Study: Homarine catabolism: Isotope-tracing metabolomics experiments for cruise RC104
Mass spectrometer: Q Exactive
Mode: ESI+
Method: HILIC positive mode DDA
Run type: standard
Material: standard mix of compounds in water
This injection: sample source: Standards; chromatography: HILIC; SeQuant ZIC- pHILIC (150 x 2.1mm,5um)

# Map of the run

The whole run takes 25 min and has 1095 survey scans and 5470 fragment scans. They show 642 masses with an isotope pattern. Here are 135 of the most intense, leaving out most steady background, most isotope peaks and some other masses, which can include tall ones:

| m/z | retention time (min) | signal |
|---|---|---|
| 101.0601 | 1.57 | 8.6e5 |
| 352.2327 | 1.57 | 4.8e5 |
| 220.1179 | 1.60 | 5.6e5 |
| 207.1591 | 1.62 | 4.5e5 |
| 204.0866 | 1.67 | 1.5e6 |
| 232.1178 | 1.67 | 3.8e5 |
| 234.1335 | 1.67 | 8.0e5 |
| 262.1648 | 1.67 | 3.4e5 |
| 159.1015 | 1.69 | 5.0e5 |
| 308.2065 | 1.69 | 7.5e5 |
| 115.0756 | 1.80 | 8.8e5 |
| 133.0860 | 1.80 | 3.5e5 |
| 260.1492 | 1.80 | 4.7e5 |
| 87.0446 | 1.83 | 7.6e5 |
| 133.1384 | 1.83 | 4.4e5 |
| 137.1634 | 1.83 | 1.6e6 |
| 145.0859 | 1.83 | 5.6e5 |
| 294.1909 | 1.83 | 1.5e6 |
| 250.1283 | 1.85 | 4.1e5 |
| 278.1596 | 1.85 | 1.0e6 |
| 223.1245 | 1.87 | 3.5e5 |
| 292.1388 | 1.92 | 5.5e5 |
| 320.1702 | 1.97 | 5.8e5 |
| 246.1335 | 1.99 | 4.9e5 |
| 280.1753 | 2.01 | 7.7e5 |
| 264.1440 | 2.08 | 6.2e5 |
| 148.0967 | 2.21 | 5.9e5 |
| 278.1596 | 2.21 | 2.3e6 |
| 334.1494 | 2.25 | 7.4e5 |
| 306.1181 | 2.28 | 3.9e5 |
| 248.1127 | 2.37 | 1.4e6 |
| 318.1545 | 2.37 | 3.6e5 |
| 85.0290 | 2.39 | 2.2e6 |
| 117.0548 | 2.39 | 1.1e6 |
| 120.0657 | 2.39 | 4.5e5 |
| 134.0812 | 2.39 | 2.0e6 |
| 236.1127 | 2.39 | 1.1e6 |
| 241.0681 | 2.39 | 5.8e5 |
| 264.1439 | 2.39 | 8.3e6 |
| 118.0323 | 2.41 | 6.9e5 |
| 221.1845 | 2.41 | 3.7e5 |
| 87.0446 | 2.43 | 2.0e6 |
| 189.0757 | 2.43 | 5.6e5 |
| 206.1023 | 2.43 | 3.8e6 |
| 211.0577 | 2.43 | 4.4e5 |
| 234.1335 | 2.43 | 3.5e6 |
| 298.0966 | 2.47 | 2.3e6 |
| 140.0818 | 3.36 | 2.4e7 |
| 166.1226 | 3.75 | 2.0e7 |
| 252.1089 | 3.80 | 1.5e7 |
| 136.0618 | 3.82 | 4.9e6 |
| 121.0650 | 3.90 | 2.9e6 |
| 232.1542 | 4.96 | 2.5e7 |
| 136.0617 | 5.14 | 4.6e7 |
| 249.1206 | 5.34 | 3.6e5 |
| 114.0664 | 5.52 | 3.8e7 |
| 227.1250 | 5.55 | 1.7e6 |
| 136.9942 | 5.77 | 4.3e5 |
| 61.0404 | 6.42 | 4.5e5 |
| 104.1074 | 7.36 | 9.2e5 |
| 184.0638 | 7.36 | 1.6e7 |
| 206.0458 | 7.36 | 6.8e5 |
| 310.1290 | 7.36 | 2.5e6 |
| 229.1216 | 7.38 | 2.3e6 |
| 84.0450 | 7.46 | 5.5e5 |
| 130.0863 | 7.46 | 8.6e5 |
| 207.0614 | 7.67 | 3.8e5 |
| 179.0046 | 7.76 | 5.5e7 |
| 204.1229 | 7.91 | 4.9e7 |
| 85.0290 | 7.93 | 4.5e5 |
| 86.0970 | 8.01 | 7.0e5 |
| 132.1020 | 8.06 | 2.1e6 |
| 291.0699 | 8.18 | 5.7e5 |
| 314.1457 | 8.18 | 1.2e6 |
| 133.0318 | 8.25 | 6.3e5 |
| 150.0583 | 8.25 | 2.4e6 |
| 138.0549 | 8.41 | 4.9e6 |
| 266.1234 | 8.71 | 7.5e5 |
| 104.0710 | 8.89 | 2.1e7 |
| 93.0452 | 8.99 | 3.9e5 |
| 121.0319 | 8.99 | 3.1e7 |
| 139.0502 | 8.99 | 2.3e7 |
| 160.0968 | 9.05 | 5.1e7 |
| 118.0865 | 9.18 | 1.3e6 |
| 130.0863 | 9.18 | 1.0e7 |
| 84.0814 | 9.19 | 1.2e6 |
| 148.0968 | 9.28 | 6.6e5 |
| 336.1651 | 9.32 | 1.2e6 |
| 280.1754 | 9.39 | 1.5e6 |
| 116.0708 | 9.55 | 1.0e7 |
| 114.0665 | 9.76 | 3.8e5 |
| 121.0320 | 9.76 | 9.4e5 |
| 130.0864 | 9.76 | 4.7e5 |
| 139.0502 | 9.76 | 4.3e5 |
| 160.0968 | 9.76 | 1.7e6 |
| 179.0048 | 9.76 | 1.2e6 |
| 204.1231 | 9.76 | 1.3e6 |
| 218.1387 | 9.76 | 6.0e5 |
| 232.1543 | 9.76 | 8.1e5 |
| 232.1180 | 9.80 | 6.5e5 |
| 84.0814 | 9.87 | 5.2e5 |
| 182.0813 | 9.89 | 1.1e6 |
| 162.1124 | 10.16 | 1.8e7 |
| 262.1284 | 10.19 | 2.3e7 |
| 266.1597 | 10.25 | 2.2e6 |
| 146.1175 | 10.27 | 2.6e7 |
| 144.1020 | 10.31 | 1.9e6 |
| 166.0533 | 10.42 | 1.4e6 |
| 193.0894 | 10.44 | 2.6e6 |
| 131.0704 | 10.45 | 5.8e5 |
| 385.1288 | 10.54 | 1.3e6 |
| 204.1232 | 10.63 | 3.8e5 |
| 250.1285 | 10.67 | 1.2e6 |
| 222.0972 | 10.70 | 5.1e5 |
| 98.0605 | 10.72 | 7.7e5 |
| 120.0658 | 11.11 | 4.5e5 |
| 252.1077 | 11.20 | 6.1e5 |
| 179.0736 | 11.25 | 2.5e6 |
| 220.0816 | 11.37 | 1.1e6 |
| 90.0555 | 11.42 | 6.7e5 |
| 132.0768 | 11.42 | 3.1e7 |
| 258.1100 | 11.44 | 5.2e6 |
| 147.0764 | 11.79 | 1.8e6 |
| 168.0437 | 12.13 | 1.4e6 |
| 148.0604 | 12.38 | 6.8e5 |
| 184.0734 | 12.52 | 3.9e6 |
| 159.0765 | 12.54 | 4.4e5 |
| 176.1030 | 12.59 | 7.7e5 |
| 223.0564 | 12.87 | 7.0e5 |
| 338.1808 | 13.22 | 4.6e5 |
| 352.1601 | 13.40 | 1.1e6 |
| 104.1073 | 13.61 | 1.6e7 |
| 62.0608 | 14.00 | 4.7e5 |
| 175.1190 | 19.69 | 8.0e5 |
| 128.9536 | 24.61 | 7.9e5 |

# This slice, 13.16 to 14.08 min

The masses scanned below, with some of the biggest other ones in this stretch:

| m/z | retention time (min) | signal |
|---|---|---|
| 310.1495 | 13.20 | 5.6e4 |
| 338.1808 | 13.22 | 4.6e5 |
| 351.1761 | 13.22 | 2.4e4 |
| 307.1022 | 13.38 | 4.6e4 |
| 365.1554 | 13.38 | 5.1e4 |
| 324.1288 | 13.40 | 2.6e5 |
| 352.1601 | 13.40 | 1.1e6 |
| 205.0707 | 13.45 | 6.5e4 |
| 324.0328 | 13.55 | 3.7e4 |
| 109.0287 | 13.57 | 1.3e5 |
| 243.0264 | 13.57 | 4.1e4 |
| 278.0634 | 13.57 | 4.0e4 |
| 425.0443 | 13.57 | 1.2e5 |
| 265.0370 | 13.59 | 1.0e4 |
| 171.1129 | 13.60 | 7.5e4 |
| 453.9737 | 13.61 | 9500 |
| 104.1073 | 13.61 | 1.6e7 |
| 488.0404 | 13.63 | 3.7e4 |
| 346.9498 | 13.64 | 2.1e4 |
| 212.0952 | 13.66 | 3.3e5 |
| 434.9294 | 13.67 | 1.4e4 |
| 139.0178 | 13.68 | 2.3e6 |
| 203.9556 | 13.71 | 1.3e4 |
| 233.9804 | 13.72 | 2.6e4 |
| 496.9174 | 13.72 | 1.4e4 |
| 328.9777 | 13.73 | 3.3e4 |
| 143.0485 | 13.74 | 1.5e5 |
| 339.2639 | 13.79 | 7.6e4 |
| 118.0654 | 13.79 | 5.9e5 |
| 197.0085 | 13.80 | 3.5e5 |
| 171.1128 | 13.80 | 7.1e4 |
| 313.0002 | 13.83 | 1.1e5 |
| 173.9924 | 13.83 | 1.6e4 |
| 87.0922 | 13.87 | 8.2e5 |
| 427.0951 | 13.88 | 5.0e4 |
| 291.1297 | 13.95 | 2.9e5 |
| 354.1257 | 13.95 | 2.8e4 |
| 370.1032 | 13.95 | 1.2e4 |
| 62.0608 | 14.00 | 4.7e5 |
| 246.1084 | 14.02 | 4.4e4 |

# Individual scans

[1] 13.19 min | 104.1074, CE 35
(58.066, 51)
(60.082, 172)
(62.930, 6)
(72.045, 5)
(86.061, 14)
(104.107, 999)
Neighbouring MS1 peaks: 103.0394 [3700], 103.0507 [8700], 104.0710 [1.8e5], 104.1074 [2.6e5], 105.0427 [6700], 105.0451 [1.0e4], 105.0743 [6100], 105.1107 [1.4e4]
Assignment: [M]+ of C5H14NO, probably Choline, C[N+](C)(C)CCO. This scan alone may not settle the call.
Candidates for C5H14NO [M]+, with the chance of each:
Choline, C[N+](C)(C)CCO: 85%
something else: 15%
Peak assignments:
58.066 C3H8N+ dimethyliminium
60.082 C3H10N+ protonated trimethylamine
104.107 precursor

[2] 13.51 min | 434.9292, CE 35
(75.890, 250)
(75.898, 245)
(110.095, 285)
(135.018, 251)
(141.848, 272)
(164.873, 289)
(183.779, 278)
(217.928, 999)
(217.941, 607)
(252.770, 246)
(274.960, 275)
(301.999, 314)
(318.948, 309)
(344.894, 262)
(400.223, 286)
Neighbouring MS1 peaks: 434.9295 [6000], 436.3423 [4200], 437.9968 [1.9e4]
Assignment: Reads as inorganic or metal-containing ion.

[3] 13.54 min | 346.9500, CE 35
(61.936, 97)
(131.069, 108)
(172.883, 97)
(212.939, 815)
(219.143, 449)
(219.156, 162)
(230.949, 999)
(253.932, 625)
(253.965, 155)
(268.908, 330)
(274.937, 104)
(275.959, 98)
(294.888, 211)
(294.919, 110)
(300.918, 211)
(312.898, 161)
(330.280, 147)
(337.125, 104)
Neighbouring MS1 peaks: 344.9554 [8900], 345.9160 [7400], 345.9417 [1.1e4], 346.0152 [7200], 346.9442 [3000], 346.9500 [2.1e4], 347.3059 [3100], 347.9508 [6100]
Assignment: Reads as inorganic or metal-containing ion.

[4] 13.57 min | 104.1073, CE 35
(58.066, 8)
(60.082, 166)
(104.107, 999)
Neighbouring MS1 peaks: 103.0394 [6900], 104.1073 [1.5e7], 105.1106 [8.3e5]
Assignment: Likely Choline, C[N+](C)(C)CCO or a close isomer (C5H14NO, [M]+). Class: Organonitrogen compounds.
Candidates for C5H14NO [M]+, with the chance of each:
Choline, C[N+](C)(C)CCO: 41%
something else: 59%
Peak assignments:
58.066 C3H8N+ (loss of C2H6O)
60.082 C3H10N+ (loss of C2H4O)
104.107 precursor

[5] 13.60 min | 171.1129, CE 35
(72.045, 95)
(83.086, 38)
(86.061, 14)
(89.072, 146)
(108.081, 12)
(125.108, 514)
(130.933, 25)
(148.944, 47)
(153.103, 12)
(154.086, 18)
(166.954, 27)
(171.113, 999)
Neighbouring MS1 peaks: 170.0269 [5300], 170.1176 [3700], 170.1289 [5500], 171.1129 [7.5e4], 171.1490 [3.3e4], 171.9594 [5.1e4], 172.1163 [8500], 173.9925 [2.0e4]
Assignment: Ion C8H15N2O2+, likely [M+H]+ of C8H14N2O2; structure open. Class: Carboxylic acids and derivatives.
Peak assignments:
72.045 C3H6NO+ (loss of C5H9NO)
83.086 C6H11+ (loss of C2H4N2O2)
89.072 C3H9N2O+ (loss of C5H6O)
125.108 C7H13N2+ (loss of CH2O2)
171.113 precursor

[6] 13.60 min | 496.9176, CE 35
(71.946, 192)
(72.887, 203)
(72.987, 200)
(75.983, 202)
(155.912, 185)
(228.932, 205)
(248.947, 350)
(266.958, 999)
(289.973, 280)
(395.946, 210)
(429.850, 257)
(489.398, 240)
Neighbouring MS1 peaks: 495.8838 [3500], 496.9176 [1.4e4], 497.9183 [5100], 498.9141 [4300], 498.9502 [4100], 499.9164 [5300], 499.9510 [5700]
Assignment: Reads as inorganic or metal-containing ion.

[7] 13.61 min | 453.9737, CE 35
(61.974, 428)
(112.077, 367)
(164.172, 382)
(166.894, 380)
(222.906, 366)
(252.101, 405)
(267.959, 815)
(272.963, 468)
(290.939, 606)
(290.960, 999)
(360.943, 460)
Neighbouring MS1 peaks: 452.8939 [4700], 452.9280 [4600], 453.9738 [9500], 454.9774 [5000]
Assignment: Reads as inorganic or metal-containing ion.

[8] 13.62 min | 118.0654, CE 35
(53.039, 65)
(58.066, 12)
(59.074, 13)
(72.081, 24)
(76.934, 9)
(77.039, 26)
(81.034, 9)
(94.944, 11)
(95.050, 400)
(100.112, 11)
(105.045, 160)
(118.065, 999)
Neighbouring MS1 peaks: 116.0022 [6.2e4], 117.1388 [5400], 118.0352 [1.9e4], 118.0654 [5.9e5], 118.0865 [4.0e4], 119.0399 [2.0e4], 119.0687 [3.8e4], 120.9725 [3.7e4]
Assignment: Tentative composition C8H8N+.

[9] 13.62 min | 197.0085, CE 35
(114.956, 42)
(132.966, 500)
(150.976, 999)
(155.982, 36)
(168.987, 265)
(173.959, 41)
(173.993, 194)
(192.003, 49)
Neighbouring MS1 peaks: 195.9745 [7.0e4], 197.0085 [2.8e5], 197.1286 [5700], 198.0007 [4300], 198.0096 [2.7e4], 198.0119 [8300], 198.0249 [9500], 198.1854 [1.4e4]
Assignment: Reads as inorganic or metal-containing ion.

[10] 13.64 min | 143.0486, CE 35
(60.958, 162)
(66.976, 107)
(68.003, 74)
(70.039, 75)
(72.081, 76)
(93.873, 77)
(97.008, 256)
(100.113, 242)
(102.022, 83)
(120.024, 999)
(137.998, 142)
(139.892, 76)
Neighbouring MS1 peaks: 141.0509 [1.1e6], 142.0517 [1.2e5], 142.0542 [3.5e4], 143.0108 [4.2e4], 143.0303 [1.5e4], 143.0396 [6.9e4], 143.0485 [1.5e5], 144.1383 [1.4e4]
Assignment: No formula scored well. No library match. The spectrum may be mixed.

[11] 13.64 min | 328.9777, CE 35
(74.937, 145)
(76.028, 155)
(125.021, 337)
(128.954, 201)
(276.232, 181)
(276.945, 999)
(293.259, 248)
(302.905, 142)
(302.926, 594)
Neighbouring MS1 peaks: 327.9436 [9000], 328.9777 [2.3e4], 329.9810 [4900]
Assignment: Reads as inorganic or metal-containing ion.

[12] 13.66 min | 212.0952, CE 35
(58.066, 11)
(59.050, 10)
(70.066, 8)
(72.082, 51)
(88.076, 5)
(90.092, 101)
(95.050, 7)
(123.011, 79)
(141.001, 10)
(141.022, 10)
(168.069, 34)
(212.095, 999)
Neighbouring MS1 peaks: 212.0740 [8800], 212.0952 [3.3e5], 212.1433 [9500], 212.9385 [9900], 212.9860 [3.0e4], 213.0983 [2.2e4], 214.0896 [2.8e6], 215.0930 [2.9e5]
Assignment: Composition C7H18NO4S+; not identified further. Class: Organic sulfonic acids and derivatives.
Peak assignments:
58.066 C3H8N+
59.050 C3H7O+
70.066 C4H8N+
72.082 C4H10N+
88.076 C4H10NO+
90.092 C4H12NO+
95.050 C6H7O+
123.011 C3H7O3S+ (loss of C4H11NO)
141.022 C3H9O4S+ (loss of C4H9N)
168.069 C5H14NO3S+ (loss of C2H4O)
212.095 precursor

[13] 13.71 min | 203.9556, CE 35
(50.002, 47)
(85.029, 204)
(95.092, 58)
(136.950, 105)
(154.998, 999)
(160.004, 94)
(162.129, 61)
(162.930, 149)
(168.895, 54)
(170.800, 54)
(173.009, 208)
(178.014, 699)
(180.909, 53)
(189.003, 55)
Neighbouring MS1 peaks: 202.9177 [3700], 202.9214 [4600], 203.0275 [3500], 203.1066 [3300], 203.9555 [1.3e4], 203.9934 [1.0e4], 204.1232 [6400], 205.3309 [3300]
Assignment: Reads as inorganic or metal-containing ion. This scan alone may not settle the call. The spectrum may be mixed.

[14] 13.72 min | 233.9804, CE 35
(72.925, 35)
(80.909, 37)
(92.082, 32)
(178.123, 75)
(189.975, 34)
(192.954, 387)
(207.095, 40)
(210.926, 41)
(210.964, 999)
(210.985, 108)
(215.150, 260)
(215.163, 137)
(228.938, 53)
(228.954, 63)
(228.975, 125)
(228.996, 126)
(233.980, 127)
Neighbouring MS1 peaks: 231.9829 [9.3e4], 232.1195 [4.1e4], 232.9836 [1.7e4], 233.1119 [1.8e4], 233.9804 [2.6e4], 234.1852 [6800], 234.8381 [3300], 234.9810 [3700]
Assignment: Reads as inorganic or metal-containing ion.

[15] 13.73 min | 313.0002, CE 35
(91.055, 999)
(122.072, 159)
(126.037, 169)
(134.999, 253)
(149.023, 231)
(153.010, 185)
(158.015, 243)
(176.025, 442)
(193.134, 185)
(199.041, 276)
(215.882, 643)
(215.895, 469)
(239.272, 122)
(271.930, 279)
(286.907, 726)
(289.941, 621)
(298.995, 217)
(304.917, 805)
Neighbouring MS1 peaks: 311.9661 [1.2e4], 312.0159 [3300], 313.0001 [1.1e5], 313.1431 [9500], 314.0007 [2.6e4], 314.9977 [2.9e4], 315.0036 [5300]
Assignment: Fragments with one fitting formula: 149.023 C8H5O3+, 91.055 C7H7+. No formula scored well. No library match.

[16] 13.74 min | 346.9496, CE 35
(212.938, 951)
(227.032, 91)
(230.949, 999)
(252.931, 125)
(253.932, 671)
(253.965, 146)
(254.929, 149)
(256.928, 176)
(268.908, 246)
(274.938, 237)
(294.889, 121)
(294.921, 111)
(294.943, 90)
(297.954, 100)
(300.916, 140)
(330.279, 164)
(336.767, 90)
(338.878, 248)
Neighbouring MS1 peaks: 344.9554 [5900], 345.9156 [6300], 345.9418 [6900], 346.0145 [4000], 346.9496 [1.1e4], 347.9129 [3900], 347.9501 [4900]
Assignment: Reads as inorganic or metal-containing ion.

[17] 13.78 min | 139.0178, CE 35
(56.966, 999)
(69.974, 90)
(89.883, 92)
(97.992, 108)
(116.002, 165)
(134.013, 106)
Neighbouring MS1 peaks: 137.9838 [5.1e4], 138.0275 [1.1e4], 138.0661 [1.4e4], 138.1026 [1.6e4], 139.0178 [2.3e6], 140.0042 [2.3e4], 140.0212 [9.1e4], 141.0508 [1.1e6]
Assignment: Reads as inorganic or metal-containing ion. This scan alone may not settle the call.

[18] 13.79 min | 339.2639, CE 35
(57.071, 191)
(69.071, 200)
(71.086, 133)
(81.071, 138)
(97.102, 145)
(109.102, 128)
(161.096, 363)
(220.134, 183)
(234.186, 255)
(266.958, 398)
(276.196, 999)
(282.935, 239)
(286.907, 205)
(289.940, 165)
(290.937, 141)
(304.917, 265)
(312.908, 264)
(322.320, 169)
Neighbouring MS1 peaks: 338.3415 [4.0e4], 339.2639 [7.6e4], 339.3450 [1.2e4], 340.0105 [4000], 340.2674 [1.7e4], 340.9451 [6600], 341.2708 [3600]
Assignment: Fragments with one fitting formula: 109.102 C8H13+, 97.102 C7H13+, 81.071 C6H9+. No formula scored well. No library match.

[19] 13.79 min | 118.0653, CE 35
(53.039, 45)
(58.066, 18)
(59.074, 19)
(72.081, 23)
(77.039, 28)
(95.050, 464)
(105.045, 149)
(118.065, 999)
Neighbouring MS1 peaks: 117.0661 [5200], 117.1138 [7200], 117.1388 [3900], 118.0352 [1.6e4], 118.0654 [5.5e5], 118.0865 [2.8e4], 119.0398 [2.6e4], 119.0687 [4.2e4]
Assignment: Tentative composition C8H8N+.

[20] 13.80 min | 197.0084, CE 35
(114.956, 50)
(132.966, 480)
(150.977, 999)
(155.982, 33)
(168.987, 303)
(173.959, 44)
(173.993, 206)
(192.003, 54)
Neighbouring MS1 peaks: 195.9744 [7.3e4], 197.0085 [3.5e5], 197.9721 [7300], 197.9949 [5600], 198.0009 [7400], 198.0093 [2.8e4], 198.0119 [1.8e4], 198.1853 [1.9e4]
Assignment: Reads as inorganic or metal-containing ion.

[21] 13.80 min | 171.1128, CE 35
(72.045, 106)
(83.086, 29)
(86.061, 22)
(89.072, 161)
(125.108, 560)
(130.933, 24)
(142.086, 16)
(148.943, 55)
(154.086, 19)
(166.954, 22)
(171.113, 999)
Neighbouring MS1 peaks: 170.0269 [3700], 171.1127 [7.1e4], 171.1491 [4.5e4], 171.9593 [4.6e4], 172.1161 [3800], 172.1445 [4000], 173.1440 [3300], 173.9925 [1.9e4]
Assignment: Ion C8H15N2O2+, likely [M+H]+ of C8H14N2O2; structure open. Class: Carboxylic acids and derivatives.
Peak assignments:
72.045 C3H6NO+ (loss of C5H9NO)
83.086 C6H11+ (loss of C2H4N2O2)
89.072 C3H9N2O+ (loss of C5H6O)
125.108 C7H13N2+ (loss of CH2O2)
171.113 precursor

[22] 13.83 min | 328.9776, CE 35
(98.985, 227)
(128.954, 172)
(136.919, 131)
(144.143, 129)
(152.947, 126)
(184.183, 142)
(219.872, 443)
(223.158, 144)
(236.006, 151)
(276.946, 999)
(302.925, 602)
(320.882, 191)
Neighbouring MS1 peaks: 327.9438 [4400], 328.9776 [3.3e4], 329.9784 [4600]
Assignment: Reads as inorganic or metal-containing ion.

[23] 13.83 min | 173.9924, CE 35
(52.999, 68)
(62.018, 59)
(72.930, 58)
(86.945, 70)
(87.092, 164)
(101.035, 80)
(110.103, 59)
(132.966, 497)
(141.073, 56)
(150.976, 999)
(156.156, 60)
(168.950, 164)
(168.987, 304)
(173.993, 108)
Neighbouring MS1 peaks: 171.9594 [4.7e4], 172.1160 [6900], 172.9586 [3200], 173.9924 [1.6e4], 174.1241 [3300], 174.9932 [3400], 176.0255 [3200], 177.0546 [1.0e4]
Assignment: Reads as inorganic or metal-containing ion.

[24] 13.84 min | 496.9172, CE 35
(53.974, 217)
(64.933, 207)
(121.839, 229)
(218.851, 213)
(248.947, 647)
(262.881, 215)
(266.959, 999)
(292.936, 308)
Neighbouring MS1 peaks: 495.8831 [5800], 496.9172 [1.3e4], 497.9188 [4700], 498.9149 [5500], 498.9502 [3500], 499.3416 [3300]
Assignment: Reads as inorganic or metal-containing ion.

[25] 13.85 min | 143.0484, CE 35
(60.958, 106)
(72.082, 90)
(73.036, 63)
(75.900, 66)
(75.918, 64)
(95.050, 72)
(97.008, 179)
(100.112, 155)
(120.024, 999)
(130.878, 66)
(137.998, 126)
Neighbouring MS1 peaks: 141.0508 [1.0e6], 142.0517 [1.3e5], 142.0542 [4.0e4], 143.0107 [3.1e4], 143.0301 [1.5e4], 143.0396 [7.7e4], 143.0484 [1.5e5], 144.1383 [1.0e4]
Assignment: Fragments with one fitting formula: 95.050 C6H7O+. No formula scored well. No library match. The spectrum may be mixed.

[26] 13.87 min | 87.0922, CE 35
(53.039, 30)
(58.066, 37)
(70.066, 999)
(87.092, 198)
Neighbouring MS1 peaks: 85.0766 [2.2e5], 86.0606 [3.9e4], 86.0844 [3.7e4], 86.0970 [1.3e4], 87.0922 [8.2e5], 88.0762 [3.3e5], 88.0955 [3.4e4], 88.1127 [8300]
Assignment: Ion C4H11N2+, likely [M+H]+ of C4H10N2; structure open.
Candidates for C4H10N2 [M+H]+, with the chance of each:
2-methylprop-1-ene-1,1-diamine, CC(C)=C(N)N: 11%
1-imino-2-methylpropan-2-amine, CC(C)(N)C=N: 4%
but-3-ene-1,1-diamine, C=CCC(N)N: 4%
2-(methylideneamino)propan-2-amine, C=NC(C)(C)N: 4%
pyrrolidin-3-amine, NC1CCNC1: 3%
something else: 74%
Peak assignments:
70.066 C4H8N+ (loss of NH3)
87.092 precursor

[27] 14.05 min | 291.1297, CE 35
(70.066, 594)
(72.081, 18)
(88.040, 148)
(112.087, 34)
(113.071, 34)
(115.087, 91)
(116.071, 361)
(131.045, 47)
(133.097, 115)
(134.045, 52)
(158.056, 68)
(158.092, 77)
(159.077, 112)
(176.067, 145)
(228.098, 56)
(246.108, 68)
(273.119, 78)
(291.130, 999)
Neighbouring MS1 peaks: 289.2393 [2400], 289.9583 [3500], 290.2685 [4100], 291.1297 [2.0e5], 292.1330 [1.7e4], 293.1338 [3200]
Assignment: Putatively Argininosuccinic acid (C10H18N4O6, [M+H]+): N=C(NCCCC(N)C(=O)O)NC(CC(=O)O)C(=O)O.
Peak assignments:
70.066 C4H8N+
72.081 C4H10N+
88.040 C3H6NO2+
112.087 C5H10N3+
113.071 C5H9N2O+
115.087 C5H11N2O+
116.071 C5H10NO2+ (*CCCC(N)C(=O)O)
131.045 C4H7N2O3+
133.097 C5H13N2O2+ (*NCCCC(N)C(=O)O)
134.045 C4H8NO4+ (*NC(CC(=O)O)C(=O)O)
158.056 C5H8N3O3+
159.077 C6H11N2O3+
176.067 C5H10N3O4+ (*NC(=N)NC(CC(=O)O)C(=O)O)
228.098 C9H14N3O4+ (loss of CH5NO2)
246.108 C9H16N3O5+ (loss of CH3NO)
291.130 precursor

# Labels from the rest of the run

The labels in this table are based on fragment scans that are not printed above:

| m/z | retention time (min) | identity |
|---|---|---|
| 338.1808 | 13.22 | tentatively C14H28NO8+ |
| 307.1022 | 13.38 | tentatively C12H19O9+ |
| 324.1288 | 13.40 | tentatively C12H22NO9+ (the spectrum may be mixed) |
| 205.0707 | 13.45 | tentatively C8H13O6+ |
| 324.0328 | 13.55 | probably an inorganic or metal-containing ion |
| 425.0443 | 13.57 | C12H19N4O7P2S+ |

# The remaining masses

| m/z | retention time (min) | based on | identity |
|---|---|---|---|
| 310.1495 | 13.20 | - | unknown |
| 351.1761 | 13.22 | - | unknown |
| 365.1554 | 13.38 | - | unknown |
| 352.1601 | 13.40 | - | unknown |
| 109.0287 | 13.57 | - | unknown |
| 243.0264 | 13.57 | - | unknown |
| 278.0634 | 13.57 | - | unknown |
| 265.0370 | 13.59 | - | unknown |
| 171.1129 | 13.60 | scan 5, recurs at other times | probably C8H14N2O2 [M+H]+ (perhaps background, or a peak's tail) |
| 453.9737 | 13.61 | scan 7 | probably an inorganic or metal-containing ion |
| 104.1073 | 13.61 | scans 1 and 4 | likely Choline, C5H14NO [M]+ |
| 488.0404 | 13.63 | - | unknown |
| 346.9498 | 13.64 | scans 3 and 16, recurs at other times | probably an inorganic or metal-containing ion (perhaps background, or a peak's tail) |
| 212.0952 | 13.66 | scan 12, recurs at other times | C7H18NO4S+ (perhaps background, or a peak's tail) |
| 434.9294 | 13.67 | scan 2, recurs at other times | probably an inorganic or metal-containing ion (perhaps background, or a peak's tail) |
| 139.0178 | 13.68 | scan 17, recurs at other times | probably an inorganic or metal-containing ion (perhaps background, or a peak's tail) |
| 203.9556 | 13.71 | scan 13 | probably an inorganic or metal-containing ion |
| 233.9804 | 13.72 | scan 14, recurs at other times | probably an inorganic or metal-containing ion (perhaps background, or a peak's tail) |
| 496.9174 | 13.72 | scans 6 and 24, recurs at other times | probably an inorganic or metal-containing ion (perhaps background, or a peak's tail) |
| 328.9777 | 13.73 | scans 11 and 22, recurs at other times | probably an inorganic or metal-containing ion (perhaps background, or a peak's tail) |
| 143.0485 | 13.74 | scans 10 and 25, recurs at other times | unknown (perhaps background, or a peak's tail) |
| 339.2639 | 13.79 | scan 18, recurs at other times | unknown (perhaps background, or a peak's tail) |
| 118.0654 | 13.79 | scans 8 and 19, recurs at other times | tentatively C8H8N+ (perhaps background, or a peak's tail) |
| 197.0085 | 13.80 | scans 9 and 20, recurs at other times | probably an inorganic or metal-containing ion (perhaps background, or a peak's tail) |
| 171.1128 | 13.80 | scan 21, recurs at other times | probably C8H14N2O2 [M+H]+ (perhaps background, or a peak's tail) |
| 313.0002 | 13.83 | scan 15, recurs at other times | unknown (perhaps background, or a peak's tail) |
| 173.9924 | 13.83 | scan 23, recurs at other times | probably an inorganic or metal-containing ion (perhaps background, or a peak's tail) |
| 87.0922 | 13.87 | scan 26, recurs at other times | probably C4H10N2 [M+H]+ (perhaps background, or a peak's tail) |
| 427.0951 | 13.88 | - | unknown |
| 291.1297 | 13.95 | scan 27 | putatively Argininosuccinic acid, C10H18N4O6 [M+H]+ |
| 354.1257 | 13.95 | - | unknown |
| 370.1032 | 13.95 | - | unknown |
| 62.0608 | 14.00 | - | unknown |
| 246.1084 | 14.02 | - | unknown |